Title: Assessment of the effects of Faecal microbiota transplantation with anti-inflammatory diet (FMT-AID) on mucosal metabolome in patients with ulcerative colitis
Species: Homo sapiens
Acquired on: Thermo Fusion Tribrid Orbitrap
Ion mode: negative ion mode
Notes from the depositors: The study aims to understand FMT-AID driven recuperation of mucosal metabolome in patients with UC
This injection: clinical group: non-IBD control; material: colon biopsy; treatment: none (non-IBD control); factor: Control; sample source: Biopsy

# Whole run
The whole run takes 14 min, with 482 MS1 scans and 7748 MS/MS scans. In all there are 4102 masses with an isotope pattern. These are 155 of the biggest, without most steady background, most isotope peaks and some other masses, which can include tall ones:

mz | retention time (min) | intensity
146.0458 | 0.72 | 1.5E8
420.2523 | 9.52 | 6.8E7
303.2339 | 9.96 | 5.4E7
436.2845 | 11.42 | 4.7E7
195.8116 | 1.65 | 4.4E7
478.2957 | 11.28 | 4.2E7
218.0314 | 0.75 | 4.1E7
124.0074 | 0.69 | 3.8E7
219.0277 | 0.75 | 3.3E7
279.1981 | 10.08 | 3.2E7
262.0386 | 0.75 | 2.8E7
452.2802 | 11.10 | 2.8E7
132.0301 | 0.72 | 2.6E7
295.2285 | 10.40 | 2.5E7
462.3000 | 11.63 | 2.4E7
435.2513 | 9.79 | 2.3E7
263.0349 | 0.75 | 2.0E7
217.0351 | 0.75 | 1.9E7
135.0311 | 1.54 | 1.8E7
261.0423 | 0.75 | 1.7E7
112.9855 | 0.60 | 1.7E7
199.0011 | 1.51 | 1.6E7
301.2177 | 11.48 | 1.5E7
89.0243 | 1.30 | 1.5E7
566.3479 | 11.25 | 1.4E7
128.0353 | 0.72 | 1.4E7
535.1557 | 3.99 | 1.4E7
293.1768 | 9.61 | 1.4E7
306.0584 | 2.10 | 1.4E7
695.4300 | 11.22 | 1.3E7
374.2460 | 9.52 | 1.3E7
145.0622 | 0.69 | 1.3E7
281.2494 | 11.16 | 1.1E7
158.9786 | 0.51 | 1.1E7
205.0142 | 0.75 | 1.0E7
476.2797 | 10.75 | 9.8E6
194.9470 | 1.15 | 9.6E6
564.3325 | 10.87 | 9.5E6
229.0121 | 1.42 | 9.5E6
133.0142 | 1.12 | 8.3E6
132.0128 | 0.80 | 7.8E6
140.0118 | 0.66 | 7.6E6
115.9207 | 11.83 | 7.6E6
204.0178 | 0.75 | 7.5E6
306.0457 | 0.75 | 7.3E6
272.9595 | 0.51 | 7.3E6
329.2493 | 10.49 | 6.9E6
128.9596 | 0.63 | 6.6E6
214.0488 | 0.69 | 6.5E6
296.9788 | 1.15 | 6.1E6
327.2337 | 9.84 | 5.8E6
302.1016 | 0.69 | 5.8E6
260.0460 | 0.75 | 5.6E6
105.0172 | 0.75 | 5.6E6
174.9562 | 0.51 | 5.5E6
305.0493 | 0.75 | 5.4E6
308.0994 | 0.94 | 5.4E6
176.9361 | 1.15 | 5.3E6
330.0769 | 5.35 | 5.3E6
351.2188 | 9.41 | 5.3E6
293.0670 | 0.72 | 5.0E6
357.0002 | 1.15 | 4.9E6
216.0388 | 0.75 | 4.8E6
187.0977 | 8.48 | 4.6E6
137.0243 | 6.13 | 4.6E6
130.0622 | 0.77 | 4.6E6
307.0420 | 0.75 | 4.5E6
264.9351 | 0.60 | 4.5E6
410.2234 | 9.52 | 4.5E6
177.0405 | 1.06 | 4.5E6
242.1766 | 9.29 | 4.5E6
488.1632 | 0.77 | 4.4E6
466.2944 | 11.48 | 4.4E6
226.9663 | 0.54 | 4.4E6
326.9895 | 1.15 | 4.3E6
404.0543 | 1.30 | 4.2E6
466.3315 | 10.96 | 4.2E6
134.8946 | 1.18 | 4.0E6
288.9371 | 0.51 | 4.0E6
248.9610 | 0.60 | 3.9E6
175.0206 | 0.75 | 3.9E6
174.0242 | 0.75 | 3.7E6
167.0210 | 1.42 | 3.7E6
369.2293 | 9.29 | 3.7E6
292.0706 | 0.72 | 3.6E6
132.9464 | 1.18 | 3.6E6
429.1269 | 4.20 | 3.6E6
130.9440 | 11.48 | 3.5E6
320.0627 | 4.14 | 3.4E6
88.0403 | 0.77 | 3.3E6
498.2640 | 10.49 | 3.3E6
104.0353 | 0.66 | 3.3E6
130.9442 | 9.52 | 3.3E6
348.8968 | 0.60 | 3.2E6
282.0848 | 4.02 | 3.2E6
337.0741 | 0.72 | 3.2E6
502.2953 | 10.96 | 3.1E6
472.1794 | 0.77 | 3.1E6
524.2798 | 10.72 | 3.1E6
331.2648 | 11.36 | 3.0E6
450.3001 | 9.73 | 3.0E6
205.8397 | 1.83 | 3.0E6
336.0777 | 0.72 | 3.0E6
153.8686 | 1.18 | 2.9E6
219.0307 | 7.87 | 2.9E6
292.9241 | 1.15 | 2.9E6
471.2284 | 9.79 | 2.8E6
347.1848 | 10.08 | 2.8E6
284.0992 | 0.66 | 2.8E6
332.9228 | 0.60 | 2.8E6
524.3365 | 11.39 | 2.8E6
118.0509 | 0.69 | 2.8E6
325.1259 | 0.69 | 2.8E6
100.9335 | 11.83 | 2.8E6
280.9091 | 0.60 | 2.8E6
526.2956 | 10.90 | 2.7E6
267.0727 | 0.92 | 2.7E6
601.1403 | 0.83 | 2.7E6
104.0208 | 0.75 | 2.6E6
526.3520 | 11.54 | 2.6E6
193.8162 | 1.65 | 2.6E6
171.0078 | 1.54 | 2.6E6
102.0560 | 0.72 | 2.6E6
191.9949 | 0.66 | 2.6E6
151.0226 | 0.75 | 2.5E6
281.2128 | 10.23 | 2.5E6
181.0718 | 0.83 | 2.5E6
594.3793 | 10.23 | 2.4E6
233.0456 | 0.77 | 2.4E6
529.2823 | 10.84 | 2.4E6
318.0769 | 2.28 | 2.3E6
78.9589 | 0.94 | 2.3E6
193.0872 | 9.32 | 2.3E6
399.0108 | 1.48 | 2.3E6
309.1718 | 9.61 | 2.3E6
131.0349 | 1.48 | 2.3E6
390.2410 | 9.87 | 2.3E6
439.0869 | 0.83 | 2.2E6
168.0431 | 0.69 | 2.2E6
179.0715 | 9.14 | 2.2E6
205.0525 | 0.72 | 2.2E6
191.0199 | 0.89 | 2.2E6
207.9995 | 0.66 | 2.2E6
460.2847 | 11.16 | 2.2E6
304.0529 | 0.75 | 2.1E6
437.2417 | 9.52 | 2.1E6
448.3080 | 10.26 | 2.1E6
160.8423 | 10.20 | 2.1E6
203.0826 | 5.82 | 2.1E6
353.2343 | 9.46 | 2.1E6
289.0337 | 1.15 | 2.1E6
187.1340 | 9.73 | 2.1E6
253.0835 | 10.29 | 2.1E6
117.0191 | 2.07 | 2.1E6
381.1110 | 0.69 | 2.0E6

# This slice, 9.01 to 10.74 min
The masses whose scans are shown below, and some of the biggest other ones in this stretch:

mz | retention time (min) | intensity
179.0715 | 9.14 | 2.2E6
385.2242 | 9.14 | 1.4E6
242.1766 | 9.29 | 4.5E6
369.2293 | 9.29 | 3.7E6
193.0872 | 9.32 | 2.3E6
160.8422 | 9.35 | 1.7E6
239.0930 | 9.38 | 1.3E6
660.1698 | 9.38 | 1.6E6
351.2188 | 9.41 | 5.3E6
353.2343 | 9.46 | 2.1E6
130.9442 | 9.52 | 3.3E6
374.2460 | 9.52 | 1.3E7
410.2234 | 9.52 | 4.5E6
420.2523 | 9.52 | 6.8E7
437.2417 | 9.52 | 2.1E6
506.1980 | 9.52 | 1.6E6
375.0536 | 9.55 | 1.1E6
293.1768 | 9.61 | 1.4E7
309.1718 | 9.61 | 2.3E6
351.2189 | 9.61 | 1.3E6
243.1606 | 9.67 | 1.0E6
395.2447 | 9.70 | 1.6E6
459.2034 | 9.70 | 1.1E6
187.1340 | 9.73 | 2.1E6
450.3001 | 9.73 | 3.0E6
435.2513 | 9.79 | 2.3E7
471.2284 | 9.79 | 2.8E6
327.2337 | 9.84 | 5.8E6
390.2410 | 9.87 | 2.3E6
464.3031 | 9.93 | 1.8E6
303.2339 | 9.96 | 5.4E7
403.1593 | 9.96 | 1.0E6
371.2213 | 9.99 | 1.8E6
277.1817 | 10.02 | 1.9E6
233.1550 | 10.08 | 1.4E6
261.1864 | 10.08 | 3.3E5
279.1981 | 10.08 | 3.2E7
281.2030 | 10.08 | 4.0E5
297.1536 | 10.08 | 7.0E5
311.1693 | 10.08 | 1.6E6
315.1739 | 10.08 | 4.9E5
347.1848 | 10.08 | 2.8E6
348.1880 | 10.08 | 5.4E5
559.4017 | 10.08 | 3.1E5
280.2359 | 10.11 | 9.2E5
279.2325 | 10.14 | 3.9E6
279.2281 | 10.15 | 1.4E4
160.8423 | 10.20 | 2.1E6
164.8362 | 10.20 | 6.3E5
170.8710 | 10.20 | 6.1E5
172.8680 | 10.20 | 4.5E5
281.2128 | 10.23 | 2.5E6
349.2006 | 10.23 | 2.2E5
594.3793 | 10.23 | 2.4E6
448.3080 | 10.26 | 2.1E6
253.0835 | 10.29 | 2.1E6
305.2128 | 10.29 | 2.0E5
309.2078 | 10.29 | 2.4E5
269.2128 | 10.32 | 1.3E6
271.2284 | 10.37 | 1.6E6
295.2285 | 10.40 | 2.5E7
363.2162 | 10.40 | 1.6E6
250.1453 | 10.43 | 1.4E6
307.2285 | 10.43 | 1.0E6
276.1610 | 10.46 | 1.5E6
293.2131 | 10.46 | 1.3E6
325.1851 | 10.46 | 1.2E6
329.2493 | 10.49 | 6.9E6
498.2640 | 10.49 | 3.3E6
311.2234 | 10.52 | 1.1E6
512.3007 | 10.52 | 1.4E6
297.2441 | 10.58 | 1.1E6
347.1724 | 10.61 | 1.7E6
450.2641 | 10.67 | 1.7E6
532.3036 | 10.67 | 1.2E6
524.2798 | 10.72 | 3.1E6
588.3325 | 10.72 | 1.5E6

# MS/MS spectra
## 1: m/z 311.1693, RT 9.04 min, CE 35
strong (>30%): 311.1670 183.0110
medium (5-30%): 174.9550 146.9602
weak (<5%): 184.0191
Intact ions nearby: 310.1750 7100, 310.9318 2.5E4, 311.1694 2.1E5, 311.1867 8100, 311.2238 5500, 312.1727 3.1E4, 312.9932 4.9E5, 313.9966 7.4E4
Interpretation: Likely formula C17H28O3S ([M-H]-, ion C17H27O3S-). Estimated probability 1.00. Likely class: Benzene and substituted derivatives.
Structure candidates for C17H28O3S [M-H]-, most likely first:
4-undecan-3-ylbenzenesulfonic acid, CCCCCCCCC(CC)c1ccc(S(=O)(=O)O)cc1 (0.12)
4-undecan-6-ylbenzenesulfonic acid, CCCCCC(CCCCC)c1ccc(S(=O)(=O)O)cc1 (0.11)
4-undecan-2-ylbenzenesulfonic acid, CCCCCCCCCC(C)c1ccc(S(=O)(=O)O)cc1 (0.06)
C11-LAS, CCCCCCC(CCCC)c1ccc(S(=O)(=O)O)cc1 (0.05)
other (0.66)
Peak formulas, by exact mass:
183.0110 C8H7O3S-
184.0191 C8H8O3S-•
311.1670 precursor

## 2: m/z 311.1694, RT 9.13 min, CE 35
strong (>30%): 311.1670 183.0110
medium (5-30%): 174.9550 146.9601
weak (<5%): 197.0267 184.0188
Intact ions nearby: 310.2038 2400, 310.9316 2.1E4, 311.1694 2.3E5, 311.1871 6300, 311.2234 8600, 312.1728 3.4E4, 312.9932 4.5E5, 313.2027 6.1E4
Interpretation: Likely formula C17H28O3S ([M-H]-, ion C17H27O3S-). Estimated probability 1.00. Likely class: Benzene and substituted derivatives.
Structure candidates for C17H28O3S [M-H]-, most likely first:
4-undecan-3-ylbenzenesulfonic acid, CCCCCCCCC(CC)c1ccc(S(=O)(=O)O)cc1 (0.12)
4-undecan-6-ylbenzenesulfonic acid, CCCCCC(CCCCC)c1ccc(S(=O)(=O)O)cc1 (0.11)
4-undecan-2-ylbenzenesulfonic acid, CCCCCCCCCC(C)c1ccc(S(=O)(=O)O)cc1 (0.06)
C11-LAS, CCCCCCC(CCCC)c1ccc(S(=O)(=O)O)cc1 (0.05)
other (0.66)
Peak formulas, by exact mass:
183.0110 C8H7O3S-
184.0188 C8H8O3S-•
197.0267 C9H9O3S-
311.1670 precursor

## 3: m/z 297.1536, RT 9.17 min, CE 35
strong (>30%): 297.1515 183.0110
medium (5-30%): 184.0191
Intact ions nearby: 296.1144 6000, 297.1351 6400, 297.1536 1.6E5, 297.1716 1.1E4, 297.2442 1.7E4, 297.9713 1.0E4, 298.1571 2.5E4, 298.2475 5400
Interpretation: Likely formula C16H26O3S ([M-H]-, ion C16H25O3S-). Estimated probability 0.99. Likely class: Benzene and substituted derivatives.
Structure candidates for C16H26O3S [M-H]-, most likely first:
4-decan-3-ylbenzenesulfonic acid, CCCCCCCC(CC)c1ccc(S(=O)(=O)O)cc1 (0.19)
4-decan-2-ylbenzenesulfonic acid, CCCCCCCCC(C)c1ccc(S(=O)(=O)O)cc1 (0.07)
4-decylbenzenesulfonic acid, CCCCCCCCCCc1ccc(S(=O)(=O)O)cc1 (0.05)
4-decan-5-ylbenzenesulfonic acid, CCCCCC(CCCC)c1ccc(S(=O)(=O)O)cc1 (0.04)
C10-LAS, CCCCCCC(CCC)c1ccc(S(=O)(=O)O)cc1 (0.04)
other (0.61)
Peak formulas, by exact mass:
183.0110 C8H7O3S-
184.0191 C8H8O3S-•
297.1515 precursor

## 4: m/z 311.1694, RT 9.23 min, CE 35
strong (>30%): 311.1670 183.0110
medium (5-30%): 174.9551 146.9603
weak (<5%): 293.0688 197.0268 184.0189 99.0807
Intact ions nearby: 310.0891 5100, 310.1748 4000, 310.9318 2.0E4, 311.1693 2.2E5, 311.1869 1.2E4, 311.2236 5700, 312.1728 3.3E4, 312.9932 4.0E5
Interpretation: Likely formula C17H28O3S ([M-H]-, ion C17H27O3S-). Estimated probability 0.99. Likely class: Benzene and substituted derivatives.
Structure candidates for C17H28O3S [M-H]-, most likely first:
4-undecan-3-ylbenzenesulfonic acid, CCCCCCCCC(CC)c1ccc(S(=O)(=O)O)cc1 (0.12)
4-undecan-6-ylbenzenesulfonic acid, CCCCCC(CCCCC)c1ccc(S(=O)(=O)O)cc1 (0.11)
4-undecan-2-ylbenzenesulfonic acid, CCCCCCCCCC(C)c1ccc(S(=O)(=O)O)cc1 (0.06)
C11-LAS, CCCCCCC(CCCC)c1ccc(S(=O)(=O)O)cc1 (0.05)
other (0.66)
Peak formulas, by exact mass:
99.0807 C6H11O-
183.0110 C8H7O3S-
184.0189 C8H8O3S-•
197.0268 C9H9O3S-
311.1670 precursor

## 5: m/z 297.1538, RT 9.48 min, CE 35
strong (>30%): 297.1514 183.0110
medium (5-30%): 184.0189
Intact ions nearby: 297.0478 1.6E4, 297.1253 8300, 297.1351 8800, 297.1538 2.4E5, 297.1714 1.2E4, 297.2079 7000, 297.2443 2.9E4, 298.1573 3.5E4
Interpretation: Likely formula C16H26O3S ([M-H]-, ion C16H25O3S-). Estimated probability 0.98. Likely class: Benzene and substituted derivatives.
Structure candidates for C16H26O3S [M-H]-, most likely first:
4-decan-3-ylbenzenesulfonic acid, CCCCCCCC(CC)c1ccc(S(=O)(=O)O)cc1 (0.19)
4-decan-2-ylbenzenesulfonic acid, CCCCCCCCC(C)c1ccc(S(=O)(=O)O)cc1 (0.07)
4-decylbenzenesulfonic acid, CCCCCCCCCCc1ccc(S(=O)(=O)O)cc1 (0.05)
4-decan-5-ylbenzenesulfonic acid, CCCCCC(CCCC)c1ccc(S(=O)(=O)O)cc1 (0.04)
C10-LAS, CCCCCCC(CCC)c1ccc(S(=O)(=O)O)cc1 (0.04)
other (0.61)
Peak formulas, by exact mass:
183.0110 C8H7O3S-
184.0189 C8H8O3S-•
297.1514 precursor

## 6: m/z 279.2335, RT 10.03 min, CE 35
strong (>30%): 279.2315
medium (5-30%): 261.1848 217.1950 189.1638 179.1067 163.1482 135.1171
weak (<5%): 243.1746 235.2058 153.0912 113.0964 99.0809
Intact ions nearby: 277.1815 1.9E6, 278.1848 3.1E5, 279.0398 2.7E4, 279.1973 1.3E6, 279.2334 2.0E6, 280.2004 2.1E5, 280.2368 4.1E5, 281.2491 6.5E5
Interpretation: Ion formula C18H31O2-; adduct and structure open. Estimated probability 1.00. Likely class: Fatty Acyls.
Peak formulas, by exact mass:
99.0809 C6H11O-
113.0964 C7H13O-
135.1171 C10H15-
153.0912 C9H13O2-
163.1482 C12H19-
179.1067 C11H15O2-
189.1638 C14H21-
217.1950 C16H25-
235.2058 C16H27O-
279.2315 precursor

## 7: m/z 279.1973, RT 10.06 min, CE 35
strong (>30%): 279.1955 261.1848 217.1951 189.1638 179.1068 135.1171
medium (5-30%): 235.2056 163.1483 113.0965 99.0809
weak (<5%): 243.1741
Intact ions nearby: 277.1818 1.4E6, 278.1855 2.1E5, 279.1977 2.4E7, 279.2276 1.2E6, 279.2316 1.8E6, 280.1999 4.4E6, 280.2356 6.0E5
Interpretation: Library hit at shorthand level: FA 17:3;O | C17H28O3 | [M-H]-. Compound class: fatty acid.
Peak formulas, by exact mass:
113.0965 C7H13O-
135.1171 C10H15-
163.1483 C12H19-
179.1068 C11H15O2-
189.1638 C14H21-
217.1951 C16H25-
235.2056 C16H27O-
261.1848 C17H25O2-
279.1955 precursor

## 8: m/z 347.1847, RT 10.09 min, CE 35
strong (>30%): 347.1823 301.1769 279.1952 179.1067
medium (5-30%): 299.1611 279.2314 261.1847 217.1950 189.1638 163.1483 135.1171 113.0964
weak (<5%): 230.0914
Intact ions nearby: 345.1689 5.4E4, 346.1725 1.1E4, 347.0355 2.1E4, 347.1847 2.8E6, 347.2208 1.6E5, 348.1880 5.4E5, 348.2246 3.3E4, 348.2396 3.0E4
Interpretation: Comes out with scan 7, and the two masses fit one molecule, C17H28O3, as [M-H]- there and [M-H+HCOONa]- here. The ion is then C18H28NaO5-.
Peak formulas, by exact mass:
113.0964 C7H13O-
135.1171 C10H15-
163.1483 C12H19-
179.1067 C11H15O2-
189.1638 C14H21-
217.1950 C16H25-
261.1847 C17H25O2-
279.1952 C17H27O3-
299.1611 C17H24NaO3-
301.1769 C17H26NaO3-
347.1823 precursor

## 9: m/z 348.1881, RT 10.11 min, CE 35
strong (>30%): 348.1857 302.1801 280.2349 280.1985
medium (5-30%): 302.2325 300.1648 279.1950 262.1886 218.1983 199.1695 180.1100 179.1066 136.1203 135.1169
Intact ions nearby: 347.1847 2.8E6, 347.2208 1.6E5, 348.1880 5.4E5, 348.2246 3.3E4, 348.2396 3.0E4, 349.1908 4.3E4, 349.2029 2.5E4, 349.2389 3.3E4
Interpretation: Precursor loses CH2O2 to 302.1801.

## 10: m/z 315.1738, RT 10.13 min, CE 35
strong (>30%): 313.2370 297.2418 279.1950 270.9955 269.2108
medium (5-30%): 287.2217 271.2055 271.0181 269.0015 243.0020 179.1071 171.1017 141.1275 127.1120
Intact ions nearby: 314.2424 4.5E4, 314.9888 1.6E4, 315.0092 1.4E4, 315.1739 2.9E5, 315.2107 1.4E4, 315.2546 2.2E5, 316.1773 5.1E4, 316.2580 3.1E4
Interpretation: Comes out with scan 7, and together they fit one molecule, C17H28O3, as [M-H]- there and [M+Cl]- here. So this ion is probably C17H28ClO3-.

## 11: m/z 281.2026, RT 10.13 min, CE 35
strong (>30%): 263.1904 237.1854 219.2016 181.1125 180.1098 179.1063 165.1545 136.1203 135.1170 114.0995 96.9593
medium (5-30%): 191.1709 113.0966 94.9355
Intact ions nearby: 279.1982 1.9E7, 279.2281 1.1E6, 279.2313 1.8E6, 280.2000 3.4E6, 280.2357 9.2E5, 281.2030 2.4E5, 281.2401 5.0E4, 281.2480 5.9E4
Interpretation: Precursor loses H2O to 263.1904.

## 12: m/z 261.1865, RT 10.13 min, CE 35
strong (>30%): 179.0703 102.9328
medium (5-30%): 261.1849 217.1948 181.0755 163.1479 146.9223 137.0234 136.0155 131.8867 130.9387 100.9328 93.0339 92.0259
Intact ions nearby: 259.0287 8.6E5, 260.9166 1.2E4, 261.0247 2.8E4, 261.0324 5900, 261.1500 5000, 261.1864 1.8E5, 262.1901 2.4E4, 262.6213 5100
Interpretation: Ion formula C17H25O2-; adduct and structure open. This ion alone may not settle the call. Much of the strong signal is not assigned to this ion.

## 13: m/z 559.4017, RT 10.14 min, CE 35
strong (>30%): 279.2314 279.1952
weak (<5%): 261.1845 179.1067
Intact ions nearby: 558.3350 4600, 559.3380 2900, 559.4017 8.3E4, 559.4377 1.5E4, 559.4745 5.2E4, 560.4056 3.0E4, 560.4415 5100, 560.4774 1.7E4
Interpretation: Elutes with scan 7, and together they fit one molecule, C17H28O3, as [M-H]- there and [2M-H]- here. That would make the ion C34H55O6-.
Peak formulas, by exact mass:
179.1067 C11H15O2-
261.1845 C17H25O2-
279.1952 C17H27O3-
279.2314 C18H31O2-

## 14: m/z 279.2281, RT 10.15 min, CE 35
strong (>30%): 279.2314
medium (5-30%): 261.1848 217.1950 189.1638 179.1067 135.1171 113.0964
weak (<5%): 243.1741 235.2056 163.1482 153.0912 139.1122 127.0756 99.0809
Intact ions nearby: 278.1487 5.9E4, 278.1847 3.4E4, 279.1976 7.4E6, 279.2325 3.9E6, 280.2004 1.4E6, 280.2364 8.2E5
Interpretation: No annotation. The spectrum may be mixed.

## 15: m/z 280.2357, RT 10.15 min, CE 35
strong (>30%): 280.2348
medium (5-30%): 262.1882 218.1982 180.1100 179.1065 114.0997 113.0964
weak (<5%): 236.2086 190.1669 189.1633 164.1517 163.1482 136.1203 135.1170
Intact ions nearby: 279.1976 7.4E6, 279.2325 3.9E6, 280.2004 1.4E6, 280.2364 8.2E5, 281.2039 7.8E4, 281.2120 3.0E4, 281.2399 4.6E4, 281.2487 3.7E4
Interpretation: Tentative composition C18H31O2-. What was isolated is the M+1 isotope of that ion. The spectrum may be mixed.

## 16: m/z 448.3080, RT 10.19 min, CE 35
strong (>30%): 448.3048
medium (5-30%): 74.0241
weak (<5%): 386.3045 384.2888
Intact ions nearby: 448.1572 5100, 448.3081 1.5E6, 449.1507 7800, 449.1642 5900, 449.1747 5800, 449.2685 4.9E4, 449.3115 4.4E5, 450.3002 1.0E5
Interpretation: Ion formula C26H42NO5-; adduct and structure open. Estimated probability 1.00. Likely class: Steroids and steroid derivatives.
Peak formulas, by exact mass:
74.0241 C2H4NO2-
384.2888 C25H38NO2-
386.3045 C25H40NO2-
448.3048 precursor

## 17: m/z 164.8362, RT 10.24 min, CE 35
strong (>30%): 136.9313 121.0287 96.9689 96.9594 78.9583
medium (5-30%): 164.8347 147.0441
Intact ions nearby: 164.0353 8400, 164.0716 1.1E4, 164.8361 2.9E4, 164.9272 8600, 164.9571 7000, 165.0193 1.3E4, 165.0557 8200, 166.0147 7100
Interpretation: Likely inorganic or metal-containing ion. Estimated probability 0.80. The spectrum may be mixed.

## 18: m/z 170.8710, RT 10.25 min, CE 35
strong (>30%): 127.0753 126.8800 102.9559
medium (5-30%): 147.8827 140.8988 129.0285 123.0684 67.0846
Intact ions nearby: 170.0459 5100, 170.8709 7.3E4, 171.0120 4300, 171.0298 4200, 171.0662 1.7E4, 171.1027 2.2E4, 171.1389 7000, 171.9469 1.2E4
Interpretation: Likely inorganic or metal-containing ion. Estimated probability 0.80.

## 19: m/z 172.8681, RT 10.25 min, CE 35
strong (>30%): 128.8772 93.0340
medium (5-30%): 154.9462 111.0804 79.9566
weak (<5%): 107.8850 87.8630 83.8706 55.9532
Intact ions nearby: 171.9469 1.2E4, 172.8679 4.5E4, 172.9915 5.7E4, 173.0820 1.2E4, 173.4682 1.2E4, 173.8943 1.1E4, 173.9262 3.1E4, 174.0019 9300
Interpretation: Likely inorganic or metal-containing ion. Estimated probability 0.80. The spectrum may be mixed.

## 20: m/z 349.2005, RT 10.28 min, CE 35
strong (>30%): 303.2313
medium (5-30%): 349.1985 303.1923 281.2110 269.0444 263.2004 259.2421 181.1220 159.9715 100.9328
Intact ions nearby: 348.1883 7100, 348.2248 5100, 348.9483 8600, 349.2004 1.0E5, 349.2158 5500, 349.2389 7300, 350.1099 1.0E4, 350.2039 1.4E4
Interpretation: Ion formula C18H30NaO5-; adduct and structure open. This ion alone may not settle the call. Much of the strong signal is not assigned to this ion.

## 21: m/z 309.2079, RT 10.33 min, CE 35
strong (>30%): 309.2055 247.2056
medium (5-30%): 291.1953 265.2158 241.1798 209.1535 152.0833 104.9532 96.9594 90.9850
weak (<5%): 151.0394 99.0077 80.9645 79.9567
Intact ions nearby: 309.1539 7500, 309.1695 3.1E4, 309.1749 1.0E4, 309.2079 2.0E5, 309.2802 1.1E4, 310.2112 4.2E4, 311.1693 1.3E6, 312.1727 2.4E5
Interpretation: Likely formula C18H30O4 ([M-H]-, ion C18H29O4-). Estimated probability 0.93.
Peak formulas, by exact mass:
99.0077 C4H3O3-
151.0394 C8H7O3-
152.0833 C9H12O2-•
209.1535 C13H21O2-
241.1798 C14H25O3-
247.2056 C17H27O-
265.2158 C17H29O2-
291.1953 C18H27O3-
309.2055 precursor

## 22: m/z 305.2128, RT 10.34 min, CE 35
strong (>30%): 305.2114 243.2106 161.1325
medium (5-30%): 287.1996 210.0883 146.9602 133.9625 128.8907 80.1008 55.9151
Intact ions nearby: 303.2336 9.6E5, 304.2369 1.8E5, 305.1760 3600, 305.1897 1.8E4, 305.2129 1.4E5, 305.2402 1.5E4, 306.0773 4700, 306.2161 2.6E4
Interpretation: Ion formula C19H29O3-; adduct and structure open.

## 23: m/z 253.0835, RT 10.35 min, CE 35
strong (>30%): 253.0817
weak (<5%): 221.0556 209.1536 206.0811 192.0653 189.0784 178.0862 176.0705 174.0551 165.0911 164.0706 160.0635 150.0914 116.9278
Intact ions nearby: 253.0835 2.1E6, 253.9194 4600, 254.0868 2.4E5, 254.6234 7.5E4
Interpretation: Ion formula C11H13N2O5-; adduct and structure open. Estimated probability 1.00. Likely class: Benzene and substituted derivatives.
Peak formulas, by exact mass:
150.0914 C9H12NO-
160.0635 C9H8N2O-•
164.0706 C9H10NO2-
165.0911 C10H13O2-
174.0551 C10H8NO2-
176.0705 C10H10NO2-
178.0862 C10H12NO2-
192.0653 C10H10NO3-
221.0556 C10H9N2O4-
253.0817 precursor

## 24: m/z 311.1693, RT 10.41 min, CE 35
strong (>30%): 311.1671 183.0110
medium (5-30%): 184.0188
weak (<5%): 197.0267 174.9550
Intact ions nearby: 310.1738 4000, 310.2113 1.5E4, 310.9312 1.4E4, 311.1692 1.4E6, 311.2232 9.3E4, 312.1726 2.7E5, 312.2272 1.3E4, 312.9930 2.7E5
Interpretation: Likely formula C17H28O3S ([M-H]-, ion C17H27O3S-). Estimated probability 0.99. Likely class: Benzene and substituted derivatives.
Structure candidates for C17H28O3S [M-H]-, most likely first:
4-undecan-3-ylbenzenesulfonic acid, CCCCCCCCC(CC)c1ccc(S(=O)(=O)O)cc1 (0.13)
4-undecan-6-ylbenzenesulfonic acid, CCCCCC(CCCCC)c1ccc(S(=O)(=O)O)cc1 (0.11)
C11-LAS, CCCCCCC(CCCC)c1ccc(S(=O)(=O)O)cc1 (0.07)
4-undecan-2-ylbenzenesulfonic acid, CCCCCCCCCC(C)c1ccc(S(=O)(=O)O)cc1 (0.07)
other (0.62)
Peak formulas, by exact mass:
183.0110 C8H7O3S-
184.0188 C8H8O3S-•
197.0267 C9H9O3S-
311.1671 precursor

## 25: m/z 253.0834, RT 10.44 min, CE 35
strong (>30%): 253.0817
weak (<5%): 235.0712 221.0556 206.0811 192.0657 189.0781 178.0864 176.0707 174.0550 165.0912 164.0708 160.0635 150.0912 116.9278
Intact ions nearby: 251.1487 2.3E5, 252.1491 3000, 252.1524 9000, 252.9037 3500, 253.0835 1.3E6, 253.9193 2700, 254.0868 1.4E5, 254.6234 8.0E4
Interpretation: Ion formula C11H13N2O5-; adduct and structure open. Estimated probability 0.99. Likely class: Benzene and substituted derivatives.
Peak formulas, by exact mass:
150.0912 C9H12NO-
160.0635 C9H8N2O-•
164.0708 C9H10NO2-
165.0912 C10H13O2-
174.0550 C10H8NO2-
176.0707 C10H10NO2-
178.0864 C10H12NO2-
192.0657 C10H10NO3-
221.0556 C10H9N2O4-
235.0712 C11H11N2O4-
253.0817 precursor

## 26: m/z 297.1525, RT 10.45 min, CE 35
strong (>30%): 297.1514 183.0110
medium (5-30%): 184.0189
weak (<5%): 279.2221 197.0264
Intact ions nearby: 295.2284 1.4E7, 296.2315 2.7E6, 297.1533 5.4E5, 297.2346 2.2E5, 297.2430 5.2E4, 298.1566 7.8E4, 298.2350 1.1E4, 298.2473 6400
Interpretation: Ion formula C16H25O3S-; adduct and structure open. Estimated probability 1.00. Likely class: Benzene and substituted derivatives.
Peak formulas, by exact mass:
183.0110 C8H7O3S-
184.0189 C8H8O3S-•
197.0264 C9H9O3S-
297.1514 precursor

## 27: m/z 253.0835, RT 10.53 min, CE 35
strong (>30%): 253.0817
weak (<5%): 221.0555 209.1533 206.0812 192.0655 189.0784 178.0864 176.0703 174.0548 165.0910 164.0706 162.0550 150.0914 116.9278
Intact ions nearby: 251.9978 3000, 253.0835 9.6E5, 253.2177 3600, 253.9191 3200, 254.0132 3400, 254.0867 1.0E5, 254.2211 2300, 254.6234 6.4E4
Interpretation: Likely formula C11H14N2O5 ([M-H]-, ion C11H13N2O5-). Estimated probability 0.97. Likely class: Benzene and substituted derivatives.
Structure candidates for C11H14N2O5 [M-H]-, most likely first:
6-tert-butyl-3-methyl-2,4-dinitrophenol, Cc1c([N+](=O)[O-])cc(C(C)(C)C)c(O)c1[N+](=O)[O-] (0.45)
2-tert-butyl-3-methyl-4,6-dinitrophenol, Cc1c([N+](=O)[O-])cc([N+](=O)[O-])c(O)c1C(C)(C)C (in silico) (0.03)
other (0.52)
Peak formulas, by exact mass:
150.0914 C9H12NO-
162.0550 C9H8NO2-
164.0706 C9H10NO2-
165.0910 C10H13O2-
174.0548 C10H8NO2-
176.0703 C10H10NO2-
178.0864 C10H12NO2-
192.0655 C10H10NO3-
221.0555 C10H9N2O4-
253.0817 precursor

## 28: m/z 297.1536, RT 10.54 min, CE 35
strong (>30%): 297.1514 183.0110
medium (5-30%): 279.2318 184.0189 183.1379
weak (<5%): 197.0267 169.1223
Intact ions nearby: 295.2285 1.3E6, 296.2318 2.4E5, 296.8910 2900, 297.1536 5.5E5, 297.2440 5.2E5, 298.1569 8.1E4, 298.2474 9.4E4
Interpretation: Likely formula C16H26O3S ([M-H]-, ion C16H25O3S-). Estimated probability 0.92. Likely class: Benzene and substituted derivatives.
Structure candidates for C16H26O3S [M-H]-, most likely first:
4-decan-2-ylbenzenesulfonic acid, CCCCCCCCC(C)c1ccc(S(=O)(=O)O)cc1 (0.23)
4-decan-3-ylbenzenesulfonic acid, CCCCCCCC(CC)c1ccc(S(=O)(=O)O)cc1 (0.06)
C10-LAS, CCCCCCC(CCC)c1ccc(S(=O)(=O)O)cc1 (0.04)
4-decan-5-ylbenzenesulfonic acid, CCCCCC(CCCC)c1ccc(S(=O)(=O)O)cc1 (0.04)
other (0.63)
Peak formulas, by exact mass:
169.1223 C10H17O2-
183.0110 C8H7O3S-
183.1379 C11H19O2-
184.0189 C8H8O3S-•
197.0267 C9H9O3S-
297.1514 precursor

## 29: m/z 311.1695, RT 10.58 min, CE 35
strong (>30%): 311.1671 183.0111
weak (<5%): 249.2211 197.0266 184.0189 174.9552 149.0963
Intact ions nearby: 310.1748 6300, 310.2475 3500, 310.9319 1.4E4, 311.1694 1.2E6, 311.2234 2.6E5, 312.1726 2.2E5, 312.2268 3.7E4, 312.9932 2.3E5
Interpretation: Likely formula C17H28O3S ([M-H]-, ion C17H27O3S-). Estimated probability 0.97. Likely class: Benzene and substituted derivatives.
Structure candidates for C17H28O3S [M-H]-, most likely first:
4-undecan-3-ylbenzenesulfonic acid, CCCCCCCCC(CC)c1ccc(S(=O)(=O)O)cc1 (0.13)
4-undecan-6-ylbenzenesulfonic acid, CCCCCC(CCCCC)c1ccc(S(=O)(=O)O)cc1 (0.11)
C11-LAS, CCCCCCC(CCCC)c1ccc(S(=O)(=O)O)cc1 (0.07)
4-undecan-2-ylbenzenesulfonic acid, CCCCCCCCCC(C)c1ccc(S(=O)(=O)O)cc1 (0.07)
other (0.62)
Peak formulas, by exact mass:
149.0963 C10H13O-
183.0111 C8H7O3S-
184.0189 C8H8O3S-•
197.0266 C9H9O3S-
311.1671 precursor

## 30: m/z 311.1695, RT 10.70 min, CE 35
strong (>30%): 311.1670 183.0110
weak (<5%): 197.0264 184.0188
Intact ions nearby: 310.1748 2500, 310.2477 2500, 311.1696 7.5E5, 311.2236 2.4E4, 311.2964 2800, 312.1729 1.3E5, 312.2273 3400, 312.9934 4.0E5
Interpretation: Likely formula C17H28O3S ([M-H]-, ion C17H27O3S-). Estimated probability 0.99. Likely class: Benzene and substituted derivatives.
Structure candidates for C17H28O3S [M-H]-, most likely first:
4-undecan-3-ylbenzenesulfonic acid, CCCCCCCCC(CC)c1ccc(S(=O)(=O)O)cc1 (0.13)
4-undecan-6-ylbenzenesulfonic acid, CCCCCC(CCCCC)c1ccc(S(=O)(=O)O)cc1 (0.11)
C11-LAS, CCCCCCC(CCCC)c1ccc(S(=O)(=O)O)cc1 (0.07)
4-undecan-2-ylbenzenesulfonic acid, CCCCCCCCCC(C)c1ccc(S(=O)(=O)O)cc1 (0.07)
other (0.62)
Peak formulas, by exact mass:
183.0110 C8H7O3S-
184.0188 C8H8O3S-•
197.0264 C9H9O3S-
311.1670 precursor

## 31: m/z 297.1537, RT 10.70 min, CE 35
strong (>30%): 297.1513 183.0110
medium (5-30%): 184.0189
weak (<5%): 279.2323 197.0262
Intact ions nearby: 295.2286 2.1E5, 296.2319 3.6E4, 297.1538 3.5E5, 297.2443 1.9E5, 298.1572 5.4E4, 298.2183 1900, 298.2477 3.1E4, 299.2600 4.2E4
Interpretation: Likely formula C16H26O3S ([M-H]-, ion C16H25O3S-). Estimated probability 1.00. Likely class: Benzene and substituted derivatives.
Structure candidates for C16H26O3S [M-H]-, most likely first:
4-decan-3-ylbenzenesulfonic acid, CCCCCCCC(CC)c1ccc(S(=O)(=O)O)cc1 (0.19)
4-decan-2-ylbenzenesulfonic acid, CCCCCCCCC(C)c1ccc(S(=O)(=O)O)cc1 (0.07)
4-decylbenzenesulfonic acid, CCCCCCCCCCc1ccc(S(=O)(=O)O)cc1 (0.05)
4-decan-5-ylbenzenesulfonic acid, CCCCCC(CCCC)c1ccc(S(=O)(=O)O)cc1 (0.04)
C10-LAS, CCCCCCC(CCC)c1ccc(S(=O)(=O)O)cc1 (0.04)
other (0.61)
Peak formulas, by exact mass:
183.0110 C8H7O3S-
184.0189 C8H8O3S-•
197.0262 C9H9O3S-
297.1513 precursor

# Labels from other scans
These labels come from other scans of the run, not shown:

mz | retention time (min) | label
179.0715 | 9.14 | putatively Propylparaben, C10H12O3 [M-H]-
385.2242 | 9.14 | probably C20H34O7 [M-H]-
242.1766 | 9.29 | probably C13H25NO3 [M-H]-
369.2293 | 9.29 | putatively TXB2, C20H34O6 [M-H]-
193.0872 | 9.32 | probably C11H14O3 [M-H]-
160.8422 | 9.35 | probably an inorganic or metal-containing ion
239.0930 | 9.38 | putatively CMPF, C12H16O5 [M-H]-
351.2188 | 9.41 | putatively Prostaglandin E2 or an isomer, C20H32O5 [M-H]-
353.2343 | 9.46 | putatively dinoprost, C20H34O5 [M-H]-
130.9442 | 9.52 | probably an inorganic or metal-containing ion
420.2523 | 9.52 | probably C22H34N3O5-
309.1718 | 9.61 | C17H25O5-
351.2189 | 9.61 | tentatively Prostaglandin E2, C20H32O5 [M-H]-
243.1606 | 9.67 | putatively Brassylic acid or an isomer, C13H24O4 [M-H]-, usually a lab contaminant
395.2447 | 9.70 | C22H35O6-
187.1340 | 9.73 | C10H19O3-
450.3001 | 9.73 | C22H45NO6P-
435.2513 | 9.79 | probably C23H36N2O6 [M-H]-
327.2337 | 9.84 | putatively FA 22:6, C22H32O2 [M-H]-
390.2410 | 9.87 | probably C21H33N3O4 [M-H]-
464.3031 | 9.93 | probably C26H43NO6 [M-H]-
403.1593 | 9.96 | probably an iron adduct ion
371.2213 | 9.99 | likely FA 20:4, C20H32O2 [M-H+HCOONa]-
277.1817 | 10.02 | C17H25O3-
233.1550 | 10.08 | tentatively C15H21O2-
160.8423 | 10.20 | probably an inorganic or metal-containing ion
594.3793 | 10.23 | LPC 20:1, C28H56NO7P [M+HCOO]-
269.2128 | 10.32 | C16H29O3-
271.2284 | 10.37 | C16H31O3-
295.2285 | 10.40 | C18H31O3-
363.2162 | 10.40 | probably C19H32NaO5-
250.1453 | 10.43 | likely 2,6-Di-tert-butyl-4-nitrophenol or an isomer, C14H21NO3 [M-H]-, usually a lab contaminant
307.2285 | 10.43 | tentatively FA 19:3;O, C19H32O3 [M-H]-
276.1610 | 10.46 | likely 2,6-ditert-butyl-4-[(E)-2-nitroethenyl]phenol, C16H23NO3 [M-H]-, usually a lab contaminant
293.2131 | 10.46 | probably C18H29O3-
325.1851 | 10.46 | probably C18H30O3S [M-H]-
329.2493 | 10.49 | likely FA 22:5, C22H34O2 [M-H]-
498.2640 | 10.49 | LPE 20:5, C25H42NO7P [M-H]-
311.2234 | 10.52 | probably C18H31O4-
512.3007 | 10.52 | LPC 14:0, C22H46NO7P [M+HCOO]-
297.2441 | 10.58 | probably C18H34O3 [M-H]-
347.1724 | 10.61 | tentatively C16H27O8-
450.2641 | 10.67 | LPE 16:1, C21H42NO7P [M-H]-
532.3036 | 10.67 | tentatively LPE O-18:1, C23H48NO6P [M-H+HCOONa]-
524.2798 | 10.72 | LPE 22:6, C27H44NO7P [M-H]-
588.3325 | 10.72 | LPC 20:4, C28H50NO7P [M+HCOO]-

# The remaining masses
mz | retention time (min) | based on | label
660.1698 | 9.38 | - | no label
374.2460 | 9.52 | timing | probably [M-H]- of the molecule that gives 420.2523 (C21H33N3O3)
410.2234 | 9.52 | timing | probably [M+Cl]- of the molecule that gives 420.2523 (C21H33N3O3)
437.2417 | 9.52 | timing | probably [M+NO3]- of the molecule that gives 420.2523 (C21H33N3O3)
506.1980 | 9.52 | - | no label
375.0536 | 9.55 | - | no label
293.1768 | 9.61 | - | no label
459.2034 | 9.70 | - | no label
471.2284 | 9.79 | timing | probably [M+Cl]- of the molecule that gives 435.2513 (C23H36N2O6)
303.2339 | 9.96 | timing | probably [M-H]- of the molecule that gives 371.2213 (likely FA 20:4)
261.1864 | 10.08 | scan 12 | probably C17H25O2- (the spectrum may be mixed)
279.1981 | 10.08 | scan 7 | putatively FA 17:3;O, C17H28O3 [M-H]-
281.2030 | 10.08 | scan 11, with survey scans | probably an isotope peak of 279.1981
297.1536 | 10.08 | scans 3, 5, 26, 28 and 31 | probably C16H26O3S [M-H]-
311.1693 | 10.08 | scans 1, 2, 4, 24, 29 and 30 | probably C17H28O3S [M-H]-
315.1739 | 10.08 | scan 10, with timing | probably [M+Cl]- of the molecule that gives 279.1981 (putatively FA 17:3;O)
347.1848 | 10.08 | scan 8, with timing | probably [M-H+HCOONa]- of the molecule that gives 279.1981 (putatively FA 17:3;O)
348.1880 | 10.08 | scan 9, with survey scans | probably an isotope peak of 347.1848
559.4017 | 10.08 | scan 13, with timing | probably [2M-H]- of the molecule that gives 279.1981 (putatively FA 17:3;O)
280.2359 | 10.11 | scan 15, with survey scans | probably an isotope peak of 279.2325
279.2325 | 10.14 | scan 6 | C18H31O2-
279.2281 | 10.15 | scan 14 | no label
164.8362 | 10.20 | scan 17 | probably an inorganic or metal-containing ion
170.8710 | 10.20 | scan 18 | probably an inorganic or metal-containing ion
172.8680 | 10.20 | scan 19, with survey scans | probably an isotope peak of 170.8710
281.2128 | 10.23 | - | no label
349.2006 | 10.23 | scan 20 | probably C18H30NaO5- (the spectrum may be mixed)
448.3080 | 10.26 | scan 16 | C26H42NO5-
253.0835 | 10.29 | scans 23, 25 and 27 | probably C11H14N2O5 [M-H]-
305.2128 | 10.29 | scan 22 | probably C19H29O3-
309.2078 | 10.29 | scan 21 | probably C18H30O4 [M-H]-

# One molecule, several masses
- At 9.52 min, 4 masses probably come from one molecule, C21H33N3O3: 420.2523 [M+HCOO]-, 374.2460 [M-H]-, 410.2234 [M+Cl]- and 437.2417 [M+NO3]-.
- At 9.79 min, 2 masses probably come from one molecule, C23H36N2O6: 435.2513 [M-H]- and 471.2284 [M+Cl]-.
- At 9.99 min, 2 masses probably come from one molecule, likely FA 20:4 (C20H32O2): 371.2213 [M-H+HCOONa]- and 303.2339 [M-H]-.
- At 10.08 min, 4 masses probably come from one molecule, putatively FA 17:3;O (C17H28O3): 279.1981 [M-H]-, 315.1739 [M+Cl]-, 347.1848 [M-H+HCOONa]- and 559.4017 [2M-H]-.